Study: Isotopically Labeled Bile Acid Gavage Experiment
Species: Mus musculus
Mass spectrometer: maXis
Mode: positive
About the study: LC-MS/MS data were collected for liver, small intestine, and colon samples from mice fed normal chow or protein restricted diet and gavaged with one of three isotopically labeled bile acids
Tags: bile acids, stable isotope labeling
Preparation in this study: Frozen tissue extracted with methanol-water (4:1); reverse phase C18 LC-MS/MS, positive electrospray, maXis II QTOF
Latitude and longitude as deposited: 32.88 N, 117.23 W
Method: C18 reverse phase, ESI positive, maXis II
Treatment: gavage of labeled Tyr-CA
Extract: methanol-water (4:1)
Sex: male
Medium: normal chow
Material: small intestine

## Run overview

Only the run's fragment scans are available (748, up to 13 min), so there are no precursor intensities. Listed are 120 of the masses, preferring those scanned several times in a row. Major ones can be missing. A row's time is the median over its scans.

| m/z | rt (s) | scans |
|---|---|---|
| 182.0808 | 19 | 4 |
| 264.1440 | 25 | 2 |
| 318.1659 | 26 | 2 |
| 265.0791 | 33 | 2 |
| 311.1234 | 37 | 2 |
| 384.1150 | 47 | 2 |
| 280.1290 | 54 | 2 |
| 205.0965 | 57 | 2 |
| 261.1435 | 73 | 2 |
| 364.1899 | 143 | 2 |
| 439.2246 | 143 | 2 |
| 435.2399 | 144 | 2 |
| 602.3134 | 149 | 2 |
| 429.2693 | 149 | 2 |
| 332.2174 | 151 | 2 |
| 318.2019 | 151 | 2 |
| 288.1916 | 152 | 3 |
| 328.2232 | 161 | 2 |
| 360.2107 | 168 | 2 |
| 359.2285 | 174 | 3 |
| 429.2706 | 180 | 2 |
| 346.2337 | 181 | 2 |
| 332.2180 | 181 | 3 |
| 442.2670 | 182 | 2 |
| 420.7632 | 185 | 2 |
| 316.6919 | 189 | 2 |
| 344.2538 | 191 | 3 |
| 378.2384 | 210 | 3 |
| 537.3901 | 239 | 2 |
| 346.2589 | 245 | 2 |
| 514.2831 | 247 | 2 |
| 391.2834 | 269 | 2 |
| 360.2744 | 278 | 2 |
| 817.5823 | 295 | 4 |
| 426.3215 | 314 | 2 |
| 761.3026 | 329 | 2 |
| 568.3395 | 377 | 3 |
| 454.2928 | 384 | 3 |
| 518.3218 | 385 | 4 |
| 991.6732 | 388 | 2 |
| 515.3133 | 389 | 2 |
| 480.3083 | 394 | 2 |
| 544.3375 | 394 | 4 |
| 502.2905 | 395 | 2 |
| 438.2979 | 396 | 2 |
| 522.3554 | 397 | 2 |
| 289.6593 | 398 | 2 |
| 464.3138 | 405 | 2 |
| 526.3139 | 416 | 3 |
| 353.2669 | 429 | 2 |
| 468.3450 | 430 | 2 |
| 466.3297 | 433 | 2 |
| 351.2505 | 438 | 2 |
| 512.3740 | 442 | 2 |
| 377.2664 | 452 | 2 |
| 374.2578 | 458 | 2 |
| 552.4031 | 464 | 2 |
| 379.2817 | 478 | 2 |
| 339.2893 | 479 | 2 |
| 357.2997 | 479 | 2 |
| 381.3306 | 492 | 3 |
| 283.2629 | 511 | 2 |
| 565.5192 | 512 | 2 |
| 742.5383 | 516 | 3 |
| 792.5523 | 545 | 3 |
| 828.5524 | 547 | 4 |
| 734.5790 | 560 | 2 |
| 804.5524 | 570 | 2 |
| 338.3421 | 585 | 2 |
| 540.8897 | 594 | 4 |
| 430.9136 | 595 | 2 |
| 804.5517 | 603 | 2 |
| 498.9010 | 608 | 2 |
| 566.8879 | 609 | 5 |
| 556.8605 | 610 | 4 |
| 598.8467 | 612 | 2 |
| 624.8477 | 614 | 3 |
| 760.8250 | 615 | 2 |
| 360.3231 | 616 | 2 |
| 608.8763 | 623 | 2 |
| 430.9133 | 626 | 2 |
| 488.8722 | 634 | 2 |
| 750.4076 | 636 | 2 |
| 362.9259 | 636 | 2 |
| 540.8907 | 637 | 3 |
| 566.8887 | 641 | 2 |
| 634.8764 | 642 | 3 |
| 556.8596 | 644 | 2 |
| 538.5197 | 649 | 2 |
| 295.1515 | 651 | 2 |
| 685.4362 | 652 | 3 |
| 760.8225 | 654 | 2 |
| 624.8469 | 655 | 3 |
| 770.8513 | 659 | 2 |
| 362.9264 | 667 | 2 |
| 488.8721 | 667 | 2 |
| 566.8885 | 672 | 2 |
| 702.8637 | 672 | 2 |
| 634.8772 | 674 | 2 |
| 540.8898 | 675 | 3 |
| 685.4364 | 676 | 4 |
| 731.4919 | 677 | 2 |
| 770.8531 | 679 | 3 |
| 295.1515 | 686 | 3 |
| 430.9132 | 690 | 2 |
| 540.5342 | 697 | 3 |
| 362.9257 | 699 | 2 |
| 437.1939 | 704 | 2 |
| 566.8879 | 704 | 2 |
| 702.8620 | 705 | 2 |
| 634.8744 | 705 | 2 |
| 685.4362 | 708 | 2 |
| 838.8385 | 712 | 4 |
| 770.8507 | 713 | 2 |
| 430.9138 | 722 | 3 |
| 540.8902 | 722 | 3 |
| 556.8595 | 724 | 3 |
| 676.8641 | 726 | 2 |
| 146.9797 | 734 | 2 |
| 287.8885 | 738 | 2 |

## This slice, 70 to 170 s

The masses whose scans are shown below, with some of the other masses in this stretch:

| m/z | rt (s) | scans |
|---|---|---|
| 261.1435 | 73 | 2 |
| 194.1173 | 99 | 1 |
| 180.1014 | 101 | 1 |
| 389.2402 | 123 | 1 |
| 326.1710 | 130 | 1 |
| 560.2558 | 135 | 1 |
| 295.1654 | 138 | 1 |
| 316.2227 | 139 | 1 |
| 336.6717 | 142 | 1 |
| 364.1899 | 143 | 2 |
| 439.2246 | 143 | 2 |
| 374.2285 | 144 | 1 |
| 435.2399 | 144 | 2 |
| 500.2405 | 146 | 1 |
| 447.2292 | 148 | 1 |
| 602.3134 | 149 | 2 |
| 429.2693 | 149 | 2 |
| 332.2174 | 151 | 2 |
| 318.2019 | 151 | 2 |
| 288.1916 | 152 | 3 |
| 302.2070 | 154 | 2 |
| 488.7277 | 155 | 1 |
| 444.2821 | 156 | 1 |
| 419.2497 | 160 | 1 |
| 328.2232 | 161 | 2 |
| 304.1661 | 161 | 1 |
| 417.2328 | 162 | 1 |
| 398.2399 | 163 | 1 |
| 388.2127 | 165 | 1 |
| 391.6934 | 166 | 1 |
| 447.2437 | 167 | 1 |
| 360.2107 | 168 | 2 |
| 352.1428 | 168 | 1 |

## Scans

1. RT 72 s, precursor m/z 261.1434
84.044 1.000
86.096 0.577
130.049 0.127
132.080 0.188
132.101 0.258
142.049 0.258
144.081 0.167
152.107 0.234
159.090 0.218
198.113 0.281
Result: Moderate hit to gamma-Glutamylleucine, CC(C)CC(NC(=O)CCC(N)C(=O)O)C(=O)O; C11H20N2O5 as [M+H]+. The formula is firmer than the structure. (Organic acids and derivatives / Carboxylic acids and derivatives)

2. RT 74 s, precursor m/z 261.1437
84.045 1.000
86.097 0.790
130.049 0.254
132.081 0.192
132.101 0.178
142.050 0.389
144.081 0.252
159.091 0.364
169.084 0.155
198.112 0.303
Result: [M+H]+ of C11H20N2O5; probably gamma-Glutamylleucine, CC(C)CC(NC(=O)CCC(N)C(=O)O)C(=O)O or a near isomer. (p = 0.88). Class: Carboxylic acids and derivatives.
Candidates for C11H20N2O5 [M+H]+, with the chance of each: gamma-Glutamylleucine, CC(C)CC(NC(=O)CCC(N)C(=O)O)C(=O)O 46%; gamma-Glu-Ile, CCC(C)C(NC(=O)CCC(N)C(=O)O)C(=O)O 5%; CC(C)CC(NC(CCC(N)=O)C(=O)O)C(=O)O 4%; Glu-Leu, CC(C)CC(NC(=O)C(N)CCC(=O)O)C(=O)O 3%; something else 42%

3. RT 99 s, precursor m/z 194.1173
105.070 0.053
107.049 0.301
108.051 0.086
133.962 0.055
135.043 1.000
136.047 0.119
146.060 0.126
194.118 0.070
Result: Composition C11H16NO2+; not identified further. (p = 0.99).
Candidates for C11H16NO2 [M]+, with the chance of each: (4-carboxyphenyl)methyl-trimethylazanium, C[N+](C)(C)Cc1ccc(C(=O)O)cc1 15%; C[N+](C)(C)CC(=O)c1ccc(O)cc1 (in silico) 7%; something else 78%

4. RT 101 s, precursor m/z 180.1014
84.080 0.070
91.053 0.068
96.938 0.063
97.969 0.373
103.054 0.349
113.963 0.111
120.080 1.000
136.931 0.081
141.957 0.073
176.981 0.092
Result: Ion C10H14NO2+, likely [M+H]+ of C10H13NO2; structure open. (p = 0.90).
Candidates for C10H13NO2 [M+H]+, with the chance of each: Methyl l-phenylalaninate, COC(=O)C(N)Cc1ccccc1 17%; something else 83%

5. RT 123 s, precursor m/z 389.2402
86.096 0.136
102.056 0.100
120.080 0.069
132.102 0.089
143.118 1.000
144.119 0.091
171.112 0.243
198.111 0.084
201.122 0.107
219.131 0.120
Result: Ion C17H33N4O6+, likely [M+H]+ of C17H32N4O6; structure open. (p = 0.93)

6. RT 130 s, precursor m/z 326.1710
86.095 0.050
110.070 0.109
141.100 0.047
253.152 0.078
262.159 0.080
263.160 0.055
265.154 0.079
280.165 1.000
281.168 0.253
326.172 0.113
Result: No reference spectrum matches. Candidate ion formulas, none certain: C15H24N3O5+ 0.76. Top candidate: [M+H]+ of C15H23N3O5. Losses from the precursor: CH2O2 to 280.165.

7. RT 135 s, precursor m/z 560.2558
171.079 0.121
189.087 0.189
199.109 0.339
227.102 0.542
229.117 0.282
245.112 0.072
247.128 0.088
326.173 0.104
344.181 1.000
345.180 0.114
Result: Tentative composition C23H38N5O11+. (p = 0.52)

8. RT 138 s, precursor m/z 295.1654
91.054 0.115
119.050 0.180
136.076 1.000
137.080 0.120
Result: [M+H]+ of C15H22N2O4: H-Tyr-Leu-OH, CC(C)CC(NC(=O)C(N)Cc1ccc(O)cc1)C(=O)O, or an isomer much like it. (p = 0.95). Class: Carboxylic acids and derivatives.
Candidates for C15H22N2O4 [M+H]+, with the chance of each: H-Tyr-Leu-OH, CC(C)CC(NC(=O)C(N)Cc1ccc(O)cc1)C(=O)O 41%; H-Tyr-Ile-OH, CCC(C)C(NC(=O)C(N)Cc1ccc(O)cc1)C(=O)O 9%; something else 50%

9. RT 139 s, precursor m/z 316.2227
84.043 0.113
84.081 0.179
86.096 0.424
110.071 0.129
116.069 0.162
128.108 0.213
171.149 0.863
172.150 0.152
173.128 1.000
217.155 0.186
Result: Ion C15H30N3O4+, likely [M+H]+ of C15H29N3O4; structure open. (p = 0.93)

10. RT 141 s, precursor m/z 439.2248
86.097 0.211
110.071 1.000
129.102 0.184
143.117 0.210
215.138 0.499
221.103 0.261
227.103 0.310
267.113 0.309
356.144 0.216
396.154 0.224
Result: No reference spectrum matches. No confident formula. Fragments with one fitting formula: 129.102 C6H13N2O+, 110.071 C5H8N3+. Often a marker: 110.071 (histidine immonium); isomers are possible.

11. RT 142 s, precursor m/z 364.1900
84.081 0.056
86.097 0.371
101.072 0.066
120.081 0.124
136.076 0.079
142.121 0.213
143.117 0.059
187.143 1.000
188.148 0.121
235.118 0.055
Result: Ion C15H30N3O5S+, likely [M+H]+ of C15H29N3O5S; structure open. (p = 0.92)

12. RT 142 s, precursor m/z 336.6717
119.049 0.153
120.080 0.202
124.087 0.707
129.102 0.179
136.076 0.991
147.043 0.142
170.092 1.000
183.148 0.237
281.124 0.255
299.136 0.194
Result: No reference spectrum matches. No confident formula. Fragments with one fitting formula: 136.076 C8H10NO+, 129.102 C6H13N2O+, 120.080 C8H10N+. Often a marker: 136.076 (tyrosine immonium), 120.080 (phenylalanine immonium); isomers are possible.

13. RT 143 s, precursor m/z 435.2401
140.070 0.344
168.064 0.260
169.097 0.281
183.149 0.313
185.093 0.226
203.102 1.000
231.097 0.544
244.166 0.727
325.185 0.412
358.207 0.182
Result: Likely magnesium adduct ion: MgC15H38N3O8Na+. (p = 0.59)

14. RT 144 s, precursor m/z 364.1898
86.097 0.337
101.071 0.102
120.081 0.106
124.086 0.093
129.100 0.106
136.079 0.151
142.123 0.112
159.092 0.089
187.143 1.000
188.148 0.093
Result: Tentative composition C15H30N3O5S+. (p = 0.64).
Candidates for C15H29N3O5S [M+H]+, with the chance of each: Thr-Ile-Met, CCC(C)C(NC(=O)C(N)C(C)O)C(=O)NC(CCSC)C(=O)O 23%; Thr-Leu-Met, CSCCC(NC(=O)C(CC(C)C)NC(=O)C(N)C(C)O)C(=O)O 8%; Leu-Thr-Met, CSCCC(NC(=O)C(NC(=O)C(N)CC(C)C)C(C)O)C(=O)O 4%; something else 65%

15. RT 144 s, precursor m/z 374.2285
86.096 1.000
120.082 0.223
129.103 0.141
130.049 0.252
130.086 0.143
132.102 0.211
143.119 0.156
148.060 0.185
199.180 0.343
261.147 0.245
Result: Ion C17H32N3O6+, likely [M+H]+ of C17H31N3O6; structure open. (p = 0.78).
Candidates for C17H31N3O6 [M+H]+, with the chance of each: Ile-Ile-Glu, CCC(C)C(N)C(=O)NC(C(=O)NC(CCC(=O)O)C(=O)O)C(C)CC 21%; Leu-Leu-Glu, CC(C)CC(N)C(=O)NC(CC(C)C)C(=O)NC(CCC(=O)O)C(=O)O 19%; Leu-Ile-Glu, CCC(C)C(NC(=O)C(N)CC(C)C)C(=O)NC(CCC(=O)O)C(=O)O 9%; Ile-Leu-Glu, CCC(C)C(N)C(=O)NC(CC(C)C)C(=O)NC(CCC(=O)O)C(=O)O 8%; something else 43%

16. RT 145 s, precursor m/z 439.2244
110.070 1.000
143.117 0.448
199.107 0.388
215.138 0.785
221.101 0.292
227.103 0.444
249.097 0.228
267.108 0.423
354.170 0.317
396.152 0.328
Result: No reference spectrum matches. No confident formula. Fragments with one fitting formula: 110.070 C5H8N3+. Often a marker: 110.070 (histidine immonium); isomers are possible.

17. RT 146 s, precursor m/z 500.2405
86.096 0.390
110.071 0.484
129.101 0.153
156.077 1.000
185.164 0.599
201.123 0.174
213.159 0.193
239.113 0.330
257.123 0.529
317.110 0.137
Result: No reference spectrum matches. No confident formula. Fragments with one fitting formula: 110.071 C5H8N3+, 86.096 C5H12N+. Often a marker: 110.071 (histidine immonium), 86.096 (leucine or isoleucine immonium); isomers are possible.

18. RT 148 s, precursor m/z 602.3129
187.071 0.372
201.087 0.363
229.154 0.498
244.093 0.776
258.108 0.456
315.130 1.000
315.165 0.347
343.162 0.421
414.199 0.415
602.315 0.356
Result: Ion C25H44N7O10+, likely [M+H]+ of C25H43N7O10; structure open. (p = 0.91) Class: Polypeptides.

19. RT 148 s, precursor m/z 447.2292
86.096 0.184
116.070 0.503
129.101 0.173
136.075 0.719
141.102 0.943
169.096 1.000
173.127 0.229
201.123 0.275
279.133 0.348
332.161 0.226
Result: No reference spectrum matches. No confident formula. Fragments with one fitting formula: 141.102 C7H13N2O+, 86.096 C5H12N+. Often a marker: 86.096 (leucine or isoleucine immonium); isomers are possible.

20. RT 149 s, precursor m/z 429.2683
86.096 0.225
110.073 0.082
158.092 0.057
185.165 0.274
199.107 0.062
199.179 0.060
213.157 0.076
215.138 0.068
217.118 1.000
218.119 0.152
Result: Ion C20H37N4O6+, likely [M+H]+ of C20H36N4O6; structure open. (p = 0.93) Class: Polypeptides.

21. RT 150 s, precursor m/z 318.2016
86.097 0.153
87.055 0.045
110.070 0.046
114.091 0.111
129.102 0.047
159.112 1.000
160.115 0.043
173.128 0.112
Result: Ion C14H28N3O5+, likely [M+H]+ of C14H27N3O5; structure open. (p = 0.97). Class: Carboxylic acids and derivatives.
Candidates for C14H27N3O5 [M+H]+, with the chance of each: Ser-Val-Leu, CC(C)CC(NC(=O)C(NC(=O)C(N)CO)C(C)C)C(=O)O 14%; Ser-Val-Ile, CCC(C)C(NC(=O)C(NC(=O)C(N)CO)C(C)C)C(=O)O 7%; something else 79%

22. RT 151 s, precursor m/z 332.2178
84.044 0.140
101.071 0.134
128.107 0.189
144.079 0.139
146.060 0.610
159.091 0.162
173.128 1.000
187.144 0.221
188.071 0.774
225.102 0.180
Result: Ion C15H30N3O5+, likely [M+H]+ of C15H29N3O5; structure open. (p = 0.98).
Candidates for C15H29N3O5 [M+H]+, with the chance of each: Thr-Val-Leu, CC(C)CC(NC(=O)C(NC(=O)C(N)C(C)O)C(C)C)C(=O)O 13%; Thr-Val-Ile, CCC(C)C(NC(=O)C(NC(=O)C(N)C(C)O)C(C)C)C(=O)O 7%; something else 80%

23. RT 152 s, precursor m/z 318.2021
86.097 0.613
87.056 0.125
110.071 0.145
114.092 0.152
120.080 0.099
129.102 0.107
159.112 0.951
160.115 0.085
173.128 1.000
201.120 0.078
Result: Ion C14H28N3O5+, likely [M+H]+ of C14H27N3O5; structure open. (p = 0.94). Class: Carboxylic acids and derivatives.
Candidates for C14H27N3O5 [M+H]+, with the chance of each: Ser-Val-Ile, CCC(C)C(NC(=O)C(NC(=O)C(N)CO)C(C)C)C(=O)O 20%; Ser-Val-Leu, CC(C)CC(NC(=O)C(NC(=O)C(N)CO)C(C)C)C(=O)O 15%; Ser-Leu-Val, CC(C)CC(NC(=O)C(N)CO)C(=O)NC(C(=O)O)C(C)C 7%; something else 58%

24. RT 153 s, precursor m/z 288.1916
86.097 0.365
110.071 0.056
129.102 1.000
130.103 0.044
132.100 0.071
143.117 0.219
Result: Ion C13H26N3O4+, likely [M+H]+ of C13H25N3O4; structure open. (p = 0.95). Class: Carboxylic acids and derivatives.
Candidates for C13H25N3O4 [M+H]+, with the chance of each: Gly-Val-Leu, CC(C)CC(NC(=O)C(NC(=O)CN)C(C)C)C(=O)O 32%; Gly-Val-Ile, CCC(C)C(NC(=O)C(NC(=O)CN)C(C)C)C(=O)O 7%; something else 61%

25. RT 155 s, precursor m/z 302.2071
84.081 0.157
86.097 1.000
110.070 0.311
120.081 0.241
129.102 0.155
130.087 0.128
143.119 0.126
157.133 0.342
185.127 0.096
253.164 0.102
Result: Ion C14H28N3O4+, likely [M+H]+ of C14H27N3O4; structure open. (p = 0.94)

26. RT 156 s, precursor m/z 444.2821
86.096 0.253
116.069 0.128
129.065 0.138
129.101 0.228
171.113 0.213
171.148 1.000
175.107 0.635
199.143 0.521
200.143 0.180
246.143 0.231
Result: Ion C20H38N5O6+, likely [M+H]+ of C20H37N5O6; structure open. (p = 0.89).
Candidates for C20H37N5O6 [M+H]+, with the chance of each: CC(NC(=O)C(NC(=O)C(N)C(C)C)C(C)C)C(=O)NCC(=O)NC(C(=O)O)C(C)C (in silico) 19%; something else 81%

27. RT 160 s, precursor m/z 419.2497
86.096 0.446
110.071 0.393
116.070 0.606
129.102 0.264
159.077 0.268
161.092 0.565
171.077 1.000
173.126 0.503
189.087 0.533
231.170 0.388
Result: [M+H]+ of C18H34N4O7; a weak lead is CC(C)CC(NC(=O)C(NC(=O)C(NC(=O)C(N)CO)C(C)O)C(C)C)C(=O)O or something close to it. (p = 0.51).
Candidates for C18H34N4O7 [M+H]+, with the chance of each: CC(C)CC(NC(=O)C(NC(=O)C(NC(=O)C(N)CO)C(C)O)C(C)C)C(=O)O 22%; CCC(C)C(NC(=O)C(NC(=O)C(NC(=O)C(N)CO)C(C)O)C(C)C)C(=O)O (in silico) 4%; something else 74%

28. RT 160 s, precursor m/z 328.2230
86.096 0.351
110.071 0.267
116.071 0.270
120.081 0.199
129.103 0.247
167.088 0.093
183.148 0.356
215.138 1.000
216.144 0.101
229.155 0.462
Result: Ion C16H30N3O4+, likely [M+H]+ of C16H29N3O4; structure open. A better scan would help confirm this. (p = 0.93).
Candidates for C16H29N3O4 [M+H]+, with the chance of each: Leu-Pro-Val, CC(C)CC(N)C(=O)N1CCCC1C(=O)NC(C(=O)O)C(C)C 25%; Ile-Pro-Val, CCC(C)C(N)C(=O)N1CCCC1C(=O)NC(C(=O)O)C(C)C 20%; something else 55%

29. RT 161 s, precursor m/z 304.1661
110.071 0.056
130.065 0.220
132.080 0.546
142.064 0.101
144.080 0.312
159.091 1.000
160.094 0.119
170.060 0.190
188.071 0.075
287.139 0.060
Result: [M+H]+ of C16H21N3O3; probably tryptophylvaline, CC(C)C(NC(=O)C(N)Cc1c[nH]c2ccccc12)C(=O)O or a near isomer. (p = 0.71) Class: Carboxylic acids and derivatives.

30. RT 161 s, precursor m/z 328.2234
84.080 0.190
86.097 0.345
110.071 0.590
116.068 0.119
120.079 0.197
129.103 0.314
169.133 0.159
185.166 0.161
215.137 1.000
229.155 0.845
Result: Ion C16H30N3O4+, likely [M+H]+ of C16H29N3O4; structure open. (p = 0.76).
Candidates for C16H29N3O4 [M+H]+, with the chance of each: Leu-Val-Pro, CC(C)CC(N)C(=O)NC(C(=O)N1CCCC1C(=O)O)C(C)C 9%; Diprotin B, CC(C)CC(NC(=O)C1CCCN1C(=O)C(N)C(C)C)C(=O)O 6%; Leu-Pro-Val, CC(C)CC(N)C(=O)N1CCCC1C(=O)NC(C(=O)O)C(C)C 6%; Ile-Val-Pro, CCC(C)C(N)C(=O)NC(C(=O)N1CCCC1C(=O)O)C(C)C 4%; something else 75%

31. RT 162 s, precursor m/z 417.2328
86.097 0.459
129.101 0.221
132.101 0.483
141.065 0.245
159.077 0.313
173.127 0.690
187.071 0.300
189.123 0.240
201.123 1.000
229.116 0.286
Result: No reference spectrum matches. No confident formula. Fragments with one fitting formula: 141.065 C6H9N2O2+, 86.097 C5H12N+. Often a marker: 86.097 (leucine or isoleucine immonium); isomers are possible.

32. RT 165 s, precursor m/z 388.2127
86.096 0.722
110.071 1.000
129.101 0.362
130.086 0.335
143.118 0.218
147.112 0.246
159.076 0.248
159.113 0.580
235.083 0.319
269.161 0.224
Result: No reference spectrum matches. No confident formula. Fragments with one fitting formula: 159.113 C7H15N2O2+, 159.076 C6H11N2O3+, 147.112 C6H15N2O2+, 143.118 C7H15N2O+, 86.096 C5H12N+. Often a marker: 86.096 (leucine or isoleucine immonium); isomers are possible.

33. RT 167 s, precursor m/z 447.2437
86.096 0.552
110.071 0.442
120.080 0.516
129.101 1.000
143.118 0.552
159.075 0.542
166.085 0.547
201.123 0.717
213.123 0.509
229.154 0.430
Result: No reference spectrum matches. No confident formula. Fragments with one fitting formula: 159.075 C6H11N2O3+, 143.118 C7H15N2O+, 86.096 C5H12N+. Often a marker: 86.096 (leucine or isoleucine immonium); isomers are possible.

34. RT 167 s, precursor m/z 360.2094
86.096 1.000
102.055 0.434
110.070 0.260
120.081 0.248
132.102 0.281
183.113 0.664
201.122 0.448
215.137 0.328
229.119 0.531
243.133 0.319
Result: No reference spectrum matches. No confident formula. Fragments with one fitting formula: 132.102 C6H14NO2+, 120.081 C8H10N+, 102.055 C4H8NO2+, 86.096 C5H12N+. Often a marker: 120.081 (phenylalanine immonium), 86.096 (leucine or isoleucine immonium); isomers are possible.

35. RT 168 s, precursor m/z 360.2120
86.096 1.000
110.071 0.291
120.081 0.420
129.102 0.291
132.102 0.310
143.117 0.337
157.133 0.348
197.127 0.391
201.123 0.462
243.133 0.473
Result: Ion C16H30N3O6+, likely [M+H]+ of C16H29N3O6; structure open. (p = 0.89)

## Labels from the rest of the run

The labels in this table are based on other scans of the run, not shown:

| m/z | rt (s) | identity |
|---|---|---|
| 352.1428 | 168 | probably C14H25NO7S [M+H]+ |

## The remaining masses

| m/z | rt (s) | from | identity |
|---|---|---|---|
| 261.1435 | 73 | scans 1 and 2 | likely gamma-Glutamylleucine or an isomer, C11H20N2O5 [M+H]+ |
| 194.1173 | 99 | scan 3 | C11H16NO2+ |
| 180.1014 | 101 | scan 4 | probably C10H13NO2 [M+H]+ |
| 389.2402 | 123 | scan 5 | probably C17H32N4O6 [M+H]+ |
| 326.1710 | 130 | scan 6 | unknown |
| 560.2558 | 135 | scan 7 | tentatively C23H38N5O11+ |
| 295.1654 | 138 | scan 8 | H-Tyr-Leu-OH or an isomer, C15H22N2O4 [M+H]+ |
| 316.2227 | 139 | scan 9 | probably C15H29N3O4 [M+H]+ |
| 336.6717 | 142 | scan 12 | unknown |
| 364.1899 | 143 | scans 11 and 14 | probably C15H29N3O5S [M+H]+ |
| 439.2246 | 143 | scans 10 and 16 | unknown |
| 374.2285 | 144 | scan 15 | probably C17H31N3O6 [M+H]+ |
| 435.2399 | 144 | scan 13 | probably a magnesium adduct ion |
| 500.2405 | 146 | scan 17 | unknown |
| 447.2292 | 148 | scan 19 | unknown |
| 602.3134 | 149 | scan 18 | probably C25H43N7O10 [M+H]+ |
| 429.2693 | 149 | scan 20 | probably C20H36N4O6 [M+H]+ |
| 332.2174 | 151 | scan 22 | probably C15H29N3O5 [M+H]+ |
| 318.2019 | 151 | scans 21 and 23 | probably C14H27N3O5 [M+H]+ |
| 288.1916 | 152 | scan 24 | probably C13H25N3O4 [M+H]+ |
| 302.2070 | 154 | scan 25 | probably C14H27N3O4 [M+H]+ |
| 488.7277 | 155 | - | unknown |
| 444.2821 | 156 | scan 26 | probably C20H37N5O6 [M+H]+ |
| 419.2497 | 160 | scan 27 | tentatively CC(C)CC(NC(=O)C(NC(=O)C(NC(=O)C(N)CO)C(C)O)C(C)C)C(=O)O or an isomer, C18H34N4O7 [M+H]+ |
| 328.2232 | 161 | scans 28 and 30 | probably C16H29N3O4 [M+H]+ |
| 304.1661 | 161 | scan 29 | likely tryptophylvaline or an isomer, C16H21N3O3 [M+H]+ |
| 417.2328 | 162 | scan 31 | unknown |
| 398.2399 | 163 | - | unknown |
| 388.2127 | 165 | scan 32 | unknown |
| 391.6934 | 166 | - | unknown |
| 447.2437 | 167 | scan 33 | unknown |
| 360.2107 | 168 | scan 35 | probably C16H29N3O6 [M+H]+ |